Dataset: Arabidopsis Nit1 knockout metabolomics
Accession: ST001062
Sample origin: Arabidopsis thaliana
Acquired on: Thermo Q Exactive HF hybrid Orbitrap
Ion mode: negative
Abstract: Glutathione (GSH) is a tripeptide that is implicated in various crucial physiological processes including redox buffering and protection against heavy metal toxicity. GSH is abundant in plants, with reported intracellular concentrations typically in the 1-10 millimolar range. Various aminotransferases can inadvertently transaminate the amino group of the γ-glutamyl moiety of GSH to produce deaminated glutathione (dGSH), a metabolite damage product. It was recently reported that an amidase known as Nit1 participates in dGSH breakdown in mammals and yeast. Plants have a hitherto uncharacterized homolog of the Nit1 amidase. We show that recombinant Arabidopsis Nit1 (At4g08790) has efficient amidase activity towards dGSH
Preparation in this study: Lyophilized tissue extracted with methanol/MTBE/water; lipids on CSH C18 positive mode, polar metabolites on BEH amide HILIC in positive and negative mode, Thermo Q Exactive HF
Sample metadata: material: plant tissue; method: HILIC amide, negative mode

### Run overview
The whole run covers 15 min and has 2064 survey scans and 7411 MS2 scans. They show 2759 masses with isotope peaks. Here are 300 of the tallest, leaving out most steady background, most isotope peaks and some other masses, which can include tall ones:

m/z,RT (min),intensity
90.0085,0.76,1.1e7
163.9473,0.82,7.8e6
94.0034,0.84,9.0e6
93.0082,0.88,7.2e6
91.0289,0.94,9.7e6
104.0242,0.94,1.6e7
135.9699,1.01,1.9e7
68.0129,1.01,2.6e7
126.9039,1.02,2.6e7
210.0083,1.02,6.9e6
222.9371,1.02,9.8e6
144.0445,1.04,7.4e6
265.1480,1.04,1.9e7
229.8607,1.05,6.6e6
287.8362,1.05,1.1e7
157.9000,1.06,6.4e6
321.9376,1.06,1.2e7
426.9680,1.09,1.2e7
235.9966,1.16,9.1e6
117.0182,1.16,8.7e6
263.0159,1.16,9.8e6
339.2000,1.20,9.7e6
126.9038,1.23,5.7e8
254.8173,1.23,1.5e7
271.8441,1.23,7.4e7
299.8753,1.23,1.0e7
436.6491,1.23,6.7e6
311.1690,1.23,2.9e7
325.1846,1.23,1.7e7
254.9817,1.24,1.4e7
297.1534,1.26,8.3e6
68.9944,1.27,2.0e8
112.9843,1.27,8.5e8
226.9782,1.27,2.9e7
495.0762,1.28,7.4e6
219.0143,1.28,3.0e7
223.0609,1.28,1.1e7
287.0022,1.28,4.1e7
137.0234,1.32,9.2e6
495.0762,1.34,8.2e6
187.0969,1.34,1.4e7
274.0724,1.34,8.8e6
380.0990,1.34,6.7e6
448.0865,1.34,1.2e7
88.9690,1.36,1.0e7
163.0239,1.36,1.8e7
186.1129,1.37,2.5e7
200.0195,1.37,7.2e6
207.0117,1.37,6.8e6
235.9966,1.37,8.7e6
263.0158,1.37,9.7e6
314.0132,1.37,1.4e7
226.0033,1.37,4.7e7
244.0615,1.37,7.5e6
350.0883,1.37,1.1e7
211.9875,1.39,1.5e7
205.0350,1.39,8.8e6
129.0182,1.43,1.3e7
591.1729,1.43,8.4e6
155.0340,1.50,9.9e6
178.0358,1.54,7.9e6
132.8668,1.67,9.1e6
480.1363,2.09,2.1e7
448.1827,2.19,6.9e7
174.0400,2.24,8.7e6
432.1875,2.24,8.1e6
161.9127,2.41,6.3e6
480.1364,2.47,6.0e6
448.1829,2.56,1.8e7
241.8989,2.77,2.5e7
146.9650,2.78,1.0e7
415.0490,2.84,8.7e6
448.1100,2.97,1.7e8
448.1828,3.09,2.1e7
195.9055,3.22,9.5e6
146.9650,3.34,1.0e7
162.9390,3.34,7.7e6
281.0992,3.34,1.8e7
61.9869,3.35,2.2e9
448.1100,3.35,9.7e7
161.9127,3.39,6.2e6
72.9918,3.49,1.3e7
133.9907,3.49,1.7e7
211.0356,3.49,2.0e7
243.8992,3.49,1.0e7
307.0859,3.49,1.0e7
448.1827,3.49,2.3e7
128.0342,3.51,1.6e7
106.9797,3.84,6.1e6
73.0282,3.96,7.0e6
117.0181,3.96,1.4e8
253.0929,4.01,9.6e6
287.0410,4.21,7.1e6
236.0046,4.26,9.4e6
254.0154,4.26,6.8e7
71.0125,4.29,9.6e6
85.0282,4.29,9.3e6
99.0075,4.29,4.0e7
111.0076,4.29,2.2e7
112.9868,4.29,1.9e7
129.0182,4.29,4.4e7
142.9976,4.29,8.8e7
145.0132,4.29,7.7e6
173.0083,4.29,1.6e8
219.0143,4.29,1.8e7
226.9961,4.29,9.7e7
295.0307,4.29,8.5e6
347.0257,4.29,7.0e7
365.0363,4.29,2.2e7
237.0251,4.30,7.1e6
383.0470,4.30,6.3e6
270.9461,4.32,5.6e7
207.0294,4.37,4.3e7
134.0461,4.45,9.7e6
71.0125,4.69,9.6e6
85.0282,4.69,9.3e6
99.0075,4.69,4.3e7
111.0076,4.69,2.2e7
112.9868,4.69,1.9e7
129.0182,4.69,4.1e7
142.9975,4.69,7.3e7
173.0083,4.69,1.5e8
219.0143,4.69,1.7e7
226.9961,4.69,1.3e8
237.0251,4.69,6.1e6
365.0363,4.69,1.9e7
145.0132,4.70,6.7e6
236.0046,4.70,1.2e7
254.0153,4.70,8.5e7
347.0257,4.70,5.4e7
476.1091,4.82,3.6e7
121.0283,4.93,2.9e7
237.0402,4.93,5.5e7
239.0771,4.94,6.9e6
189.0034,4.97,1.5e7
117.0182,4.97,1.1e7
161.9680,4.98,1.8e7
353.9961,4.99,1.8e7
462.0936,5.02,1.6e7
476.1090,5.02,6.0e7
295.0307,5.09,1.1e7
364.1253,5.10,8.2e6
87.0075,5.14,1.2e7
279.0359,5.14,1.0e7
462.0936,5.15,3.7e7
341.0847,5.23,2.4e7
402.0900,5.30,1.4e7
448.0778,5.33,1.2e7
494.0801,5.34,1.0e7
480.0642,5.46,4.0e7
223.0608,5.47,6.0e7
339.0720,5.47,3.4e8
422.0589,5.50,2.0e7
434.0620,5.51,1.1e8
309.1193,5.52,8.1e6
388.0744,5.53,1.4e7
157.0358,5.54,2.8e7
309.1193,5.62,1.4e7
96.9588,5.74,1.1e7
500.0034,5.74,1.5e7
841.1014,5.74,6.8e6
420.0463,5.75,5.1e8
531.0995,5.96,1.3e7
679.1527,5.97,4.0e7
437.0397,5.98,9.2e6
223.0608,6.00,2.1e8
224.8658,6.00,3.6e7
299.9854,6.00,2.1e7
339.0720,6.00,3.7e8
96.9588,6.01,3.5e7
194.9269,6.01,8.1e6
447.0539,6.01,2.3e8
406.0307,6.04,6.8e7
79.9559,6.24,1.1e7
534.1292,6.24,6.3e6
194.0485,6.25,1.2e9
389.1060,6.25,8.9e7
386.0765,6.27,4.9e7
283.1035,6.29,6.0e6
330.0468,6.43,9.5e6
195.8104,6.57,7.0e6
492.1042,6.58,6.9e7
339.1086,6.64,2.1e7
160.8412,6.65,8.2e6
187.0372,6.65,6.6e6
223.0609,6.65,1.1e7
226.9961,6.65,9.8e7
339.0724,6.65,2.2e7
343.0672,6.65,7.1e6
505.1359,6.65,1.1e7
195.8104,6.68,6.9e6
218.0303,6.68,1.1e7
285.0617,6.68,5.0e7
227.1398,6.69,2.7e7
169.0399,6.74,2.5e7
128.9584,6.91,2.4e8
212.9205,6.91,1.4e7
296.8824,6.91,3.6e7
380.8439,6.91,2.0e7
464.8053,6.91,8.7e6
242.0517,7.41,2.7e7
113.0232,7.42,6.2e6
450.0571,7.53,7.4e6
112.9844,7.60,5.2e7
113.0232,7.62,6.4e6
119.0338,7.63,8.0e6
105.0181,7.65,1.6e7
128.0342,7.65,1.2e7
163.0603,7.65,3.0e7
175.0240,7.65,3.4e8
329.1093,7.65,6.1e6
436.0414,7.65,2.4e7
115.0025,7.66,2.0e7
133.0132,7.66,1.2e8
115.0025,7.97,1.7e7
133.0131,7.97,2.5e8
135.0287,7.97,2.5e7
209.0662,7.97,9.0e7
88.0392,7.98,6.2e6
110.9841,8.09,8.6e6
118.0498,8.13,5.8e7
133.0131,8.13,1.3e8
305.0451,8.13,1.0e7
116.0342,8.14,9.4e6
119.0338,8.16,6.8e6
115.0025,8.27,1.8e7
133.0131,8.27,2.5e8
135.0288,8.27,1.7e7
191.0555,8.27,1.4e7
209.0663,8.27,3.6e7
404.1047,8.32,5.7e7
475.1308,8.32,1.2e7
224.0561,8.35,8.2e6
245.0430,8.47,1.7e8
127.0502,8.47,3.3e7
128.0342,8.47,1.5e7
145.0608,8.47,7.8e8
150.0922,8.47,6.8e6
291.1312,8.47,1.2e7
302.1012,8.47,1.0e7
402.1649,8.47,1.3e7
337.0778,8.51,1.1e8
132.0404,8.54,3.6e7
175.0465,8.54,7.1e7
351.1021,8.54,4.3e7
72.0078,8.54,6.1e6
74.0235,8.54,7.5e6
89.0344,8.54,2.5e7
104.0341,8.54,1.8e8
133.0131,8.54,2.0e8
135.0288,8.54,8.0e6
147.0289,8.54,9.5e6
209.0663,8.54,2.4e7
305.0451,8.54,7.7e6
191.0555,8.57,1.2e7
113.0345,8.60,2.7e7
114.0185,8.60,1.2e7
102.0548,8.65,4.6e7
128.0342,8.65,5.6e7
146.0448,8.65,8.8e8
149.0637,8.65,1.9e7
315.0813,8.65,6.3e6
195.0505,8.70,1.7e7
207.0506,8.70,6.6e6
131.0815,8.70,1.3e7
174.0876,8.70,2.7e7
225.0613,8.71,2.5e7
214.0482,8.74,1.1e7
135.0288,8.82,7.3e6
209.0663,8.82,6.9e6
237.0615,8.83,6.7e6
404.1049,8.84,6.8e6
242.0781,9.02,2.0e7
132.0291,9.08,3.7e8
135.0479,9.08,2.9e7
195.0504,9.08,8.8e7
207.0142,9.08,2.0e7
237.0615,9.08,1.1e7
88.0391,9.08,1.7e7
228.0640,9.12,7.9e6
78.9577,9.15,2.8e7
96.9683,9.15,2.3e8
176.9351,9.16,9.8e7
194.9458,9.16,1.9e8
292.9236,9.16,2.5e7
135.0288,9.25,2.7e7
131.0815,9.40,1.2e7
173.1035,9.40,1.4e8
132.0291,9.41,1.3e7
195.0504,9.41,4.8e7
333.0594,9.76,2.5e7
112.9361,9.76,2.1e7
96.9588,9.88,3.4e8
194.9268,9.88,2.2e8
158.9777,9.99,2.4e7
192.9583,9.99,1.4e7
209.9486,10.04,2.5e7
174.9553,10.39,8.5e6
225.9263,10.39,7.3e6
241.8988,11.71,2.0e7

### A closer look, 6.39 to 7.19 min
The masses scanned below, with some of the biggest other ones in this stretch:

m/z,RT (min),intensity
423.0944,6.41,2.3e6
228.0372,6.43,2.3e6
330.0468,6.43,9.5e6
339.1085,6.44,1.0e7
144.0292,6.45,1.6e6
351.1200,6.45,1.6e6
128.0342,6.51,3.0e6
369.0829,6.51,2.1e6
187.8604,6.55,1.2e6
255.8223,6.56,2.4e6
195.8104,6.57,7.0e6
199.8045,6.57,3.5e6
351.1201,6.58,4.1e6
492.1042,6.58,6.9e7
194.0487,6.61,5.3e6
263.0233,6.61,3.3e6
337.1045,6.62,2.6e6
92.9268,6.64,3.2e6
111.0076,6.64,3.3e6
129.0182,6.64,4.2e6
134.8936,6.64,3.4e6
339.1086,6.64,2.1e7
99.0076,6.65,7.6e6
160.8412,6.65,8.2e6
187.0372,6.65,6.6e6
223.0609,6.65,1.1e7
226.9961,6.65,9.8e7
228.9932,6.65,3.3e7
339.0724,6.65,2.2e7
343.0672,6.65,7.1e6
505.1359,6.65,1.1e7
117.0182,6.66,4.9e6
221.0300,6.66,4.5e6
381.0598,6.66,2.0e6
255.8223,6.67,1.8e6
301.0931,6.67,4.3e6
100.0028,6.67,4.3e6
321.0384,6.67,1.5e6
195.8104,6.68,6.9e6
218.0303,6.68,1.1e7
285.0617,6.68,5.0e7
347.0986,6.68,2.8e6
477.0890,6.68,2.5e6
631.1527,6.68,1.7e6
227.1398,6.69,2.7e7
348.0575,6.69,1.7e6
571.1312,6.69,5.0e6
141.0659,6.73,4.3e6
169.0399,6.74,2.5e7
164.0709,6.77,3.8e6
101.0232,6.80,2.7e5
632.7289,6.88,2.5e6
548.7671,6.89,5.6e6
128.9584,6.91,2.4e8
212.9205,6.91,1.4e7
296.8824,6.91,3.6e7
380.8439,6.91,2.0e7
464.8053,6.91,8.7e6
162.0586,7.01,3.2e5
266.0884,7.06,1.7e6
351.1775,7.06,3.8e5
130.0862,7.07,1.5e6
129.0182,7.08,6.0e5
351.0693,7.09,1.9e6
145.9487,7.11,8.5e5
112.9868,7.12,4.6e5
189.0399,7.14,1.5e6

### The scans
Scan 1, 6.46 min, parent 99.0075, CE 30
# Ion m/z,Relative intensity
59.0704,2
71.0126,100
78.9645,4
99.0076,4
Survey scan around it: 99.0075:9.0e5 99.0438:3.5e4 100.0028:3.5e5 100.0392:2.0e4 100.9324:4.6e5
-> Tentative composition C4H3O3-. This scan alone may not settle the call. Estimated probability 0.90.
Peaks: 71.0126 = C3H3O2- (CO lost); 99.0076 = C4H3O3- (precursor)

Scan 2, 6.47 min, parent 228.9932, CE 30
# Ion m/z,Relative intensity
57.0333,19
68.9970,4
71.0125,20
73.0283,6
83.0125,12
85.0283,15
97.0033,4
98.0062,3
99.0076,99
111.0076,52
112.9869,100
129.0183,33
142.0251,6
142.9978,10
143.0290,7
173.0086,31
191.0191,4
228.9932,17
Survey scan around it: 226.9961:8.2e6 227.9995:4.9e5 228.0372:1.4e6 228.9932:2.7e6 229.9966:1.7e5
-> Tentative composition C6H8ClO7-. The selected precursor is its M+2 isotope peak. Estimated probability 0.71.

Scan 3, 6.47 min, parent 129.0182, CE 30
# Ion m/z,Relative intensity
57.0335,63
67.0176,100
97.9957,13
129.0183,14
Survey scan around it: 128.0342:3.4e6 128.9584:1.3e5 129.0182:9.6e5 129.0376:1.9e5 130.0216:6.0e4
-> Tentative composition C5H5O4-. Estimated probability 0.56.
Peaks: 57.0335 = C3H5O- (C2O3 lost); 67.0176 = C4H3O- (CH2O3 lost); 129.0183 = C5H5O4- (precursor)

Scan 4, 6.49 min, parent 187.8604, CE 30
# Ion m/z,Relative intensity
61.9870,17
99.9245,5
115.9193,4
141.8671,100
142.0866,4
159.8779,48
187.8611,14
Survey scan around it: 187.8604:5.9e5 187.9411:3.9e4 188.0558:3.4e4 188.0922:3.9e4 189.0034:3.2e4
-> Likely inorganic or metal-containing ion. Estimated probability 0.80.

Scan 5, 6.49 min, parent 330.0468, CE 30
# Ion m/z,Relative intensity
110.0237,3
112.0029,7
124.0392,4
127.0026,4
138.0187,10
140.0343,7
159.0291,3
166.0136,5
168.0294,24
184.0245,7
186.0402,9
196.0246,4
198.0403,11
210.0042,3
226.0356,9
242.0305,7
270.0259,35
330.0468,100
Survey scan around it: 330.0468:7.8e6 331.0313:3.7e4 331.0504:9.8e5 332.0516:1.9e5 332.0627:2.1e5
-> Neutral losses: C2H4O2 to 270.0259. Fragments with one fitting formula: 112.0029 C4H2NO3-.

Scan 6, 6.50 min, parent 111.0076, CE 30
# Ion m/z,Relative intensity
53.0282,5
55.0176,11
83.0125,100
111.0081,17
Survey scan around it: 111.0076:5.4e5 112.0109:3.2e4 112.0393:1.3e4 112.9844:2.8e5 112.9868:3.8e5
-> Tentative composition C5H3O3-. Estimated probability 0.52.
Structure candidates for C5H4O3 [M-H]-, most likely first: 3-hydroxy-2H-pyran-2-one, O=c1occcc1O (0.33); something else (0.67)
Peaks: 55.0176 = C3H3O- (C2O2 lost); 83.0125 = C4H3O2- (CO lost); 111.0081 = C5H3O3- (precursor)

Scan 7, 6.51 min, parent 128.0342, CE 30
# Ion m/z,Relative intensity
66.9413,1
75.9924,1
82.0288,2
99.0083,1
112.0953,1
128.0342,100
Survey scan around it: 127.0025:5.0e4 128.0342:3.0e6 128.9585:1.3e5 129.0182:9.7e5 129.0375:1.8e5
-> Tentative composition C5H6NO3-.

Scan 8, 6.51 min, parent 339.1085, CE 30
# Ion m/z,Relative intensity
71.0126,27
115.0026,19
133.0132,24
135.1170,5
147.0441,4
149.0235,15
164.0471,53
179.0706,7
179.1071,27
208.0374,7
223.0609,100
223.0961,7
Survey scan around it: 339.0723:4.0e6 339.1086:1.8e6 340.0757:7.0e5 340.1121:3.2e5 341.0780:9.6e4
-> C16H19O8-; most likely C16H20O8 as [M-H]-. No structure assigned. Estimated probability 0.85. The spectrum may be mixed.
Peaks: 71.0126 = C3H3O2-; 115.0026 = C4H3O4-; 133.0132 = C4H5O5-; 135.1170 = C10H15-; 147.0441 = C9H7O2-; 149.0235 = C8H5O3-; 179.0706 = C10H11O3-; 179.1071 = C11H15O2-; 223.0609 = C11H11O5-; 223.0961 = C12H15O4-

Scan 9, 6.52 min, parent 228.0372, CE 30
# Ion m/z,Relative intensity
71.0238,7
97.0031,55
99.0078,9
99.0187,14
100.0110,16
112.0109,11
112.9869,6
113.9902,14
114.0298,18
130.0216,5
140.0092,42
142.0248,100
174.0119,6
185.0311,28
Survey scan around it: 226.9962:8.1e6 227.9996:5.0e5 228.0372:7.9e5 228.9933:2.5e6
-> Tentative composition C6H6N5O5-. Estimated probability 0.71.
Peaks: 71.0238 = C2H3N2O-; 97.0031 = C3HN2O2-; 99.0187 = C3H3N2O2-; 114.0298 = C3H4N3O2-; 140.0092 = C4H2N3O3- (C2H4N2O2 lost); 142.0248 = C4H4N3O3- (C2H2N2O2 lost); 185.0311 = C5H5N4O4- (HNCO lost)

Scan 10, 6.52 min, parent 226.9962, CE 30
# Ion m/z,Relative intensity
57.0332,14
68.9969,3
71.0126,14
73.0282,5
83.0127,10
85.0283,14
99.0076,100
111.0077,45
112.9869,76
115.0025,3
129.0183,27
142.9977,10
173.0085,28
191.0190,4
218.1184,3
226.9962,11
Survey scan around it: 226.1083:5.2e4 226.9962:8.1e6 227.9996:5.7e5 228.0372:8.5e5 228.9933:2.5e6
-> C6H8ClO7-; most likely C6H9ClO7 as [M-H]-. No structure assigned. Estimated probability 0.81.
Structure candidates, most likely first: O=C1OC(C(O)CO)C2(O)OC12O as [M+Cl]- (0.08); 5-[(1S)-1,2-dihydroxyethyl]-4-hydroperoxyoxolane-2,3-dione, O=C1OC(C(O)CO)C(OO)C1=O as [M+Cl]- (0.07); 5-[(1S)-1,2-dihydroxyethyl]-3,3-dihydroxyoxolane-2,4-dione, O=C1OC(C(O)CO)C(=O)C1(O)O as [M+Cl]- (0.06); O=C(O)C(O)C(O)C(Cl)C(O)C(=O)O as [M-H]- (in silico) (0.04); something else (0.75)
Peaks: 57.0332 = C3H5O-; 71.0126 = C3H3O2-; 73.0282 = C3H5O2-; 83.0127 = C4H3O2-; 85.0283 = C4H5O2-; 99.0076 = C4H3O3-; 111.0077 = C5H3O3-; 112.9869 = C4HO4-; 129.0183 = C5H5O4- (CH3ClO3 lost); 142.9977 = C5H3O5-; 173.0085 = C6H5O6-; 226.9962 = C6H8ClO7- (precursor)

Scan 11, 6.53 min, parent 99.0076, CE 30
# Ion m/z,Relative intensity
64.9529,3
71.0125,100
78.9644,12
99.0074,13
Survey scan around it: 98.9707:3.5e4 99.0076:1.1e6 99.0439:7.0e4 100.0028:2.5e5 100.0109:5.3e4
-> Tentative composition C4H3O3-. This scan alone may not settle the call. Estimated probability 0.90.
Peaks: 71.0125 = C3H3O2- (CO lost); 99.0074 = C4H3O3- (precursor)

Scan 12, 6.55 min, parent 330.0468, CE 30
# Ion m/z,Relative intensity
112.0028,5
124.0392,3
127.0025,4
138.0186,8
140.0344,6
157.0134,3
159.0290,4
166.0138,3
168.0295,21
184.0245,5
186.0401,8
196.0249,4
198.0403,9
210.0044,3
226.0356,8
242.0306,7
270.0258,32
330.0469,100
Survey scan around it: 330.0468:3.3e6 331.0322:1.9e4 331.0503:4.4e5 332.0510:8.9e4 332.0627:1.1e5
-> Neutral losses: C2H4O2 to 270.0258. Ranked ion formulas (unconfirmed): C12H12NO10- 0.71. The first would be C12H13NO10 as [M-H]-. Under C12H12NO10-: assigned product ions: 270.0258 C10H8NO8-, 242.0306 C9H8NO7-, 226.0356 C9H8NO6-, 198.0403 C8H8NO5-, 196.0249 C8H6NO5-, 186.0401 C7H8NO5-, 184.0245 C7H6NO5-, 168.0295 C7H6NO4-, 166.0138 C7H4NO4-, 159.0290 C6H7O5-, 157.0134 C6H5O5-, 140.0344 C6H6NO3-, 138.0186 C6H4NO3-, 127.0025 C5H3O4-, 124.0392 C6H6NO2-, 112.0028 C4H2NO3-.

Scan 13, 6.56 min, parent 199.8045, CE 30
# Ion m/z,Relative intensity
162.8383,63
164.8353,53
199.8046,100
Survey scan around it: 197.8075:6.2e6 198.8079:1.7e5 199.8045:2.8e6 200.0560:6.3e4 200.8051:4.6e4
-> Likely inorganic or metal-containing ion. This scan alone may not settle the call. Estimated probability 0.78.

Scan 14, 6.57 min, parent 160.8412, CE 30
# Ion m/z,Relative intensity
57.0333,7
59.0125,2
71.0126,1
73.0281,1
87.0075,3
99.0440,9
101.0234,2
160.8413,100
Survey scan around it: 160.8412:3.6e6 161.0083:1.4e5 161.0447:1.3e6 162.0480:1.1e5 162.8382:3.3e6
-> Unassigned.

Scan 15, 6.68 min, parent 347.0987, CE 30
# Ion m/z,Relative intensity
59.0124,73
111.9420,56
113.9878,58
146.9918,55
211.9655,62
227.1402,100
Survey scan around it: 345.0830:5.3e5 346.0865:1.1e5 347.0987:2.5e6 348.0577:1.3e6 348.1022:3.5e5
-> Tentative composition C14H19O10-. This scan alone may not settle the call. Much of the strong signal is not assigned to this ion.

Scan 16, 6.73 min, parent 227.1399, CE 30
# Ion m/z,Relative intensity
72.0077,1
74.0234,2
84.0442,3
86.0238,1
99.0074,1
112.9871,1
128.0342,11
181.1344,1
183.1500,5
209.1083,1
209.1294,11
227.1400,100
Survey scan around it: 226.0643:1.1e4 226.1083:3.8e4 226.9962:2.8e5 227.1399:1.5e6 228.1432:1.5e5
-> The ion is C11H19N2O3-. Estimated probability 0.93. Class: Carboxylic acids and derivatives.
Peaks: 72.0077 = C2H2NO2-; 74.0234 = C2H4NO2-; 84.0442 = C4H6NO-; 86.0238 = C3H4NO2-; 99.0074 = C4H3O3-; 128.0342 = C5H6NO3- (C6H13N lost); 181.1344 = C10H17N2O- (CH2O2 lost); 183.1500 = C10H19N2O- (CO2 lost); 209.1294 = C11H17N2O2- (H2O lost); 227.1400 = C11H19N2O3- (precursor)

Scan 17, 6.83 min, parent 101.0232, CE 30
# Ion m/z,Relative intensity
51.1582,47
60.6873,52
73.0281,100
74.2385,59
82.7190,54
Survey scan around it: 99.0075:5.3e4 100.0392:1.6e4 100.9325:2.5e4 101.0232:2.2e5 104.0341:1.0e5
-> The ion is C4H5O3-. This scan alone may not settle the call. Much of the strong signal is not assigned to this ion.

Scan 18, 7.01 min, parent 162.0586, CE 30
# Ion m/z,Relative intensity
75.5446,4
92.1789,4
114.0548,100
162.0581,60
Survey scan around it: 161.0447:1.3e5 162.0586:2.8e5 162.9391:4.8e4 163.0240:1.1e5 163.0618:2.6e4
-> Tentative composition C6H10NO4-. The selected precursor is its M+2 isotope peak. Estimated probability 0.51.

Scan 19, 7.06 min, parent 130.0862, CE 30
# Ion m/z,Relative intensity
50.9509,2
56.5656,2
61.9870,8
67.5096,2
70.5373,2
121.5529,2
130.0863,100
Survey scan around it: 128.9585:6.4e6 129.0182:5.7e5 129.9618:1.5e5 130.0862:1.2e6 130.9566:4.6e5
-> The ion is C6H12NO2-. This scan alone may not settle the call.

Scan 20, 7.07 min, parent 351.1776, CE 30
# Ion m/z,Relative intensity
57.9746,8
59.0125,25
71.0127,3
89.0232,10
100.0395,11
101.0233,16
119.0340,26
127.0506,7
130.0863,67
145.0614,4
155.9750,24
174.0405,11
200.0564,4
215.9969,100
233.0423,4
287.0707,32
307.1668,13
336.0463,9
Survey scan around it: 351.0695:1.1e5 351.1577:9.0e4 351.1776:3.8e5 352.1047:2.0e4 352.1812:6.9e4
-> Fragments with one fitting formula: 89.0232 C3H5O3-, 59.0125 C2H3O2-.

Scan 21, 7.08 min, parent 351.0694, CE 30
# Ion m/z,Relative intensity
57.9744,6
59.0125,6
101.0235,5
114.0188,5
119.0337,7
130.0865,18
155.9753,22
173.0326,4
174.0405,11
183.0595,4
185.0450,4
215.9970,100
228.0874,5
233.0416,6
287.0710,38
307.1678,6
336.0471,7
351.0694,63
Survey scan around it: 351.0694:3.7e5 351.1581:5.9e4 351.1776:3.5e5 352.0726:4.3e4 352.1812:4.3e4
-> Fragments with one fitting formula: 114.0188 C4H4NO3-, 59.0125 C2H3O2-. Ranked ion formulas (unconfirmed): C12H19N2O6S2- 0.12. The spectrum may be mixed.

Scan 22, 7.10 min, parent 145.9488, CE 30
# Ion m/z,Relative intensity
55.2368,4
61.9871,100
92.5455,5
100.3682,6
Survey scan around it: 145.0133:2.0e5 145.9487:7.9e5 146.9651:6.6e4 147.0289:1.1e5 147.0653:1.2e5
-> Likely inorganic or metal-containing ion. This scan alone may not settle the call. Estimated probability 0.70.

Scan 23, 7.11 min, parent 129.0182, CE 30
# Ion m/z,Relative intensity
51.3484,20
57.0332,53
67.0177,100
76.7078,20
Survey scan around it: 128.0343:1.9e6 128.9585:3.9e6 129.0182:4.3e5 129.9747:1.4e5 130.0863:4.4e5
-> The ion is C5H5O4-. Estimated probability 1.00. The spectrum may be mixed.
Peaks: 57.0332 = C3H5O- (C2O3 lost); 67.0177 = C4H3O- (CH2O3 lost)

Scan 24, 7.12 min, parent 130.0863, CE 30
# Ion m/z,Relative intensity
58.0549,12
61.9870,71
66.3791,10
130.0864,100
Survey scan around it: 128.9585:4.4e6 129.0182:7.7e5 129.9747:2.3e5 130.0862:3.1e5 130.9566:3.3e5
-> Tentative composition C6H12NO2-. The spectrum may be mixed.

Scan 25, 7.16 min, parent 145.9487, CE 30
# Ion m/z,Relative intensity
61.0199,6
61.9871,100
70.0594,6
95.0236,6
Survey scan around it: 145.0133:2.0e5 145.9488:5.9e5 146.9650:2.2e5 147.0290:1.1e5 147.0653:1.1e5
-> Likely inorganic or metal-containing ion. This scan alone may not settle the call. Estimated probability 0.70.

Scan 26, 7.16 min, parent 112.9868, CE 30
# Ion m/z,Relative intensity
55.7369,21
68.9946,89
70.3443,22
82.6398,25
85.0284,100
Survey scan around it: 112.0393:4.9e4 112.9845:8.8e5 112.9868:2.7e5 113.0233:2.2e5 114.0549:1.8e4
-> Tentative composition C4HO4-. May be an in-source fragment. Much of the strong signal is not assigned to this ion.

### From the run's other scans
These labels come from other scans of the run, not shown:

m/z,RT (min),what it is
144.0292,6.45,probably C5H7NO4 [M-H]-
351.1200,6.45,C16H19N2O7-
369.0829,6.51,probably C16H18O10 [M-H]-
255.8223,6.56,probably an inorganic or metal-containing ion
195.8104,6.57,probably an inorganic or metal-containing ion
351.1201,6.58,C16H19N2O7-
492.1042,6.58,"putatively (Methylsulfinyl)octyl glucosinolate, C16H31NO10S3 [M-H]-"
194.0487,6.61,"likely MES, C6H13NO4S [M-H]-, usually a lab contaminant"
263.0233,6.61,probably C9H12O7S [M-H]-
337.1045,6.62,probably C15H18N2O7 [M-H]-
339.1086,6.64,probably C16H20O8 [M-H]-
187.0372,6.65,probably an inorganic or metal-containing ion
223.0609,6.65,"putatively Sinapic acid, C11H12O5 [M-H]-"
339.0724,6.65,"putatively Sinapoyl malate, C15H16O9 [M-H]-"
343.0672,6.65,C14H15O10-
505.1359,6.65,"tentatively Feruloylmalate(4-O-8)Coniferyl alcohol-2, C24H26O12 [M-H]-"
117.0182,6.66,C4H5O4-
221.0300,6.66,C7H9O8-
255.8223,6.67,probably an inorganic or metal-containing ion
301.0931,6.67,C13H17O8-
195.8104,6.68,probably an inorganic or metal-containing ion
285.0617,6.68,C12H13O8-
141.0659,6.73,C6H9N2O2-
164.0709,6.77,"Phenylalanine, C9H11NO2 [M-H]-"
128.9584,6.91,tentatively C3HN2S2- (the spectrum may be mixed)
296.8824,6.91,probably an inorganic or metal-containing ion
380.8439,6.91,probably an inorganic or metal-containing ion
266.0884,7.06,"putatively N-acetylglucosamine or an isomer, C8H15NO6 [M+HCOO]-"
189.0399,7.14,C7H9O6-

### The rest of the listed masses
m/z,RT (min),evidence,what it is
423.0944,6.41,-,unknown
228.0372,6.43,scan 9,tentatively C6H6N5O5-
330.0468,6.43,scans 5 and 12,unknown
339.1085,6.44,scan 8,probably C16H20O8 [M-H]- (the spectrum may be mixed)
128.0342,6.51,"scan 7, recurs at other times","tentatively C5H6NO3- (perhaps background, or a peak's tail)"
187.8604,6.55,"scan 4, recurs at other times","probably an inorganic or metal-containing ion (perhaps background, or a peak's tail)"
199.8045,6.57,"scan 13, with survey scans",probably an isotope peak of 197.8074
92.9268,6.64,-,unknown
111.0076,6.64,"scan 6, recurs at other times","tentatively C5H3O3- (perhaps background, or a peak's tail)"
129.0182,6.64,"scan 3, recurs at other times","tentatively C5H5O4- (perhaps background, or a peak's tail)"
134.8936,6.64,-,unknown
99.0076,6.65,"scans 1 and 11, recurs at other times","tentatively C4H3O3- (perhaps background, or a peak's tail)"
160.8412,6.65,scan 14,unknown
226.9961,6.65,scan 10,probably C6H9ClO7 [M-H]-
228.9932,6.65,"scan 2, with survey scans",probably an isotope peak of 226.9961
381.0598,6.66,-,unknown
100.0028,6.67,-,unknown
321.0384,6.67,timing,probably [M+Cl]- of the molecule that gives 285.0617 (C12H14O8)
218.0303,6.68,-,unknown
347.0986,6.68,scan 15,tentatively C14H19O10- (the spectrum may be mixed)
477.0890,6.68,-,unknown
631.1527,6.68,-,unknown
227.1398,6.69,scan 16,C11H19N2O3-
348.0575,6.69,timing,probably [M+NO3]- of the molecule that gives 285.0617 (C12H14O8)
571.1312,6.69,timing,probably [2M-H]- of the molecule that gives 285.0617 (C12H14O8)
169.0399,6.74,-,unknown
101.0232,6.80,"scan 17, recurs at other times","probably C4H5O3- (the spectrum may be mixed) (perhaps background, or a peak's tail)"
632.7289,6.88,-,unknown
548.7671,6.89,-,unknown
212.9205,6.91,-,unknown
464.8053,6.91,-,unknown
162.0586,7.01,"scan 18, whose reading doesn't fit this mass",unknown
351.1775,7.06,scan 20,unknown
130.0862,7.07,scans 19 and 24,probably C6H12NO2-
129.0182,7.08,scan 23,C5H5O4- (the spectrum may be mixed)
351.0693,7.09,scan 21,unknown
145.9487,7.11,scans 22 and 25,probably an inorganic or metal-containing ion
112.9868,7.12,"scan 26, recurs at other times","tentatively C4HO4- (the spectrum may be mixed) (perhaps background, or a peak's tail)"

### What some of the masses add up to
- At 6.68 min, 4 masses probably come from one molecule, C12H14O8: 285.0617 [M-H]-, 321.0384 [M+Cl]-, 348.0575 [M+NO3]- and 571.1312 [2M-H]-.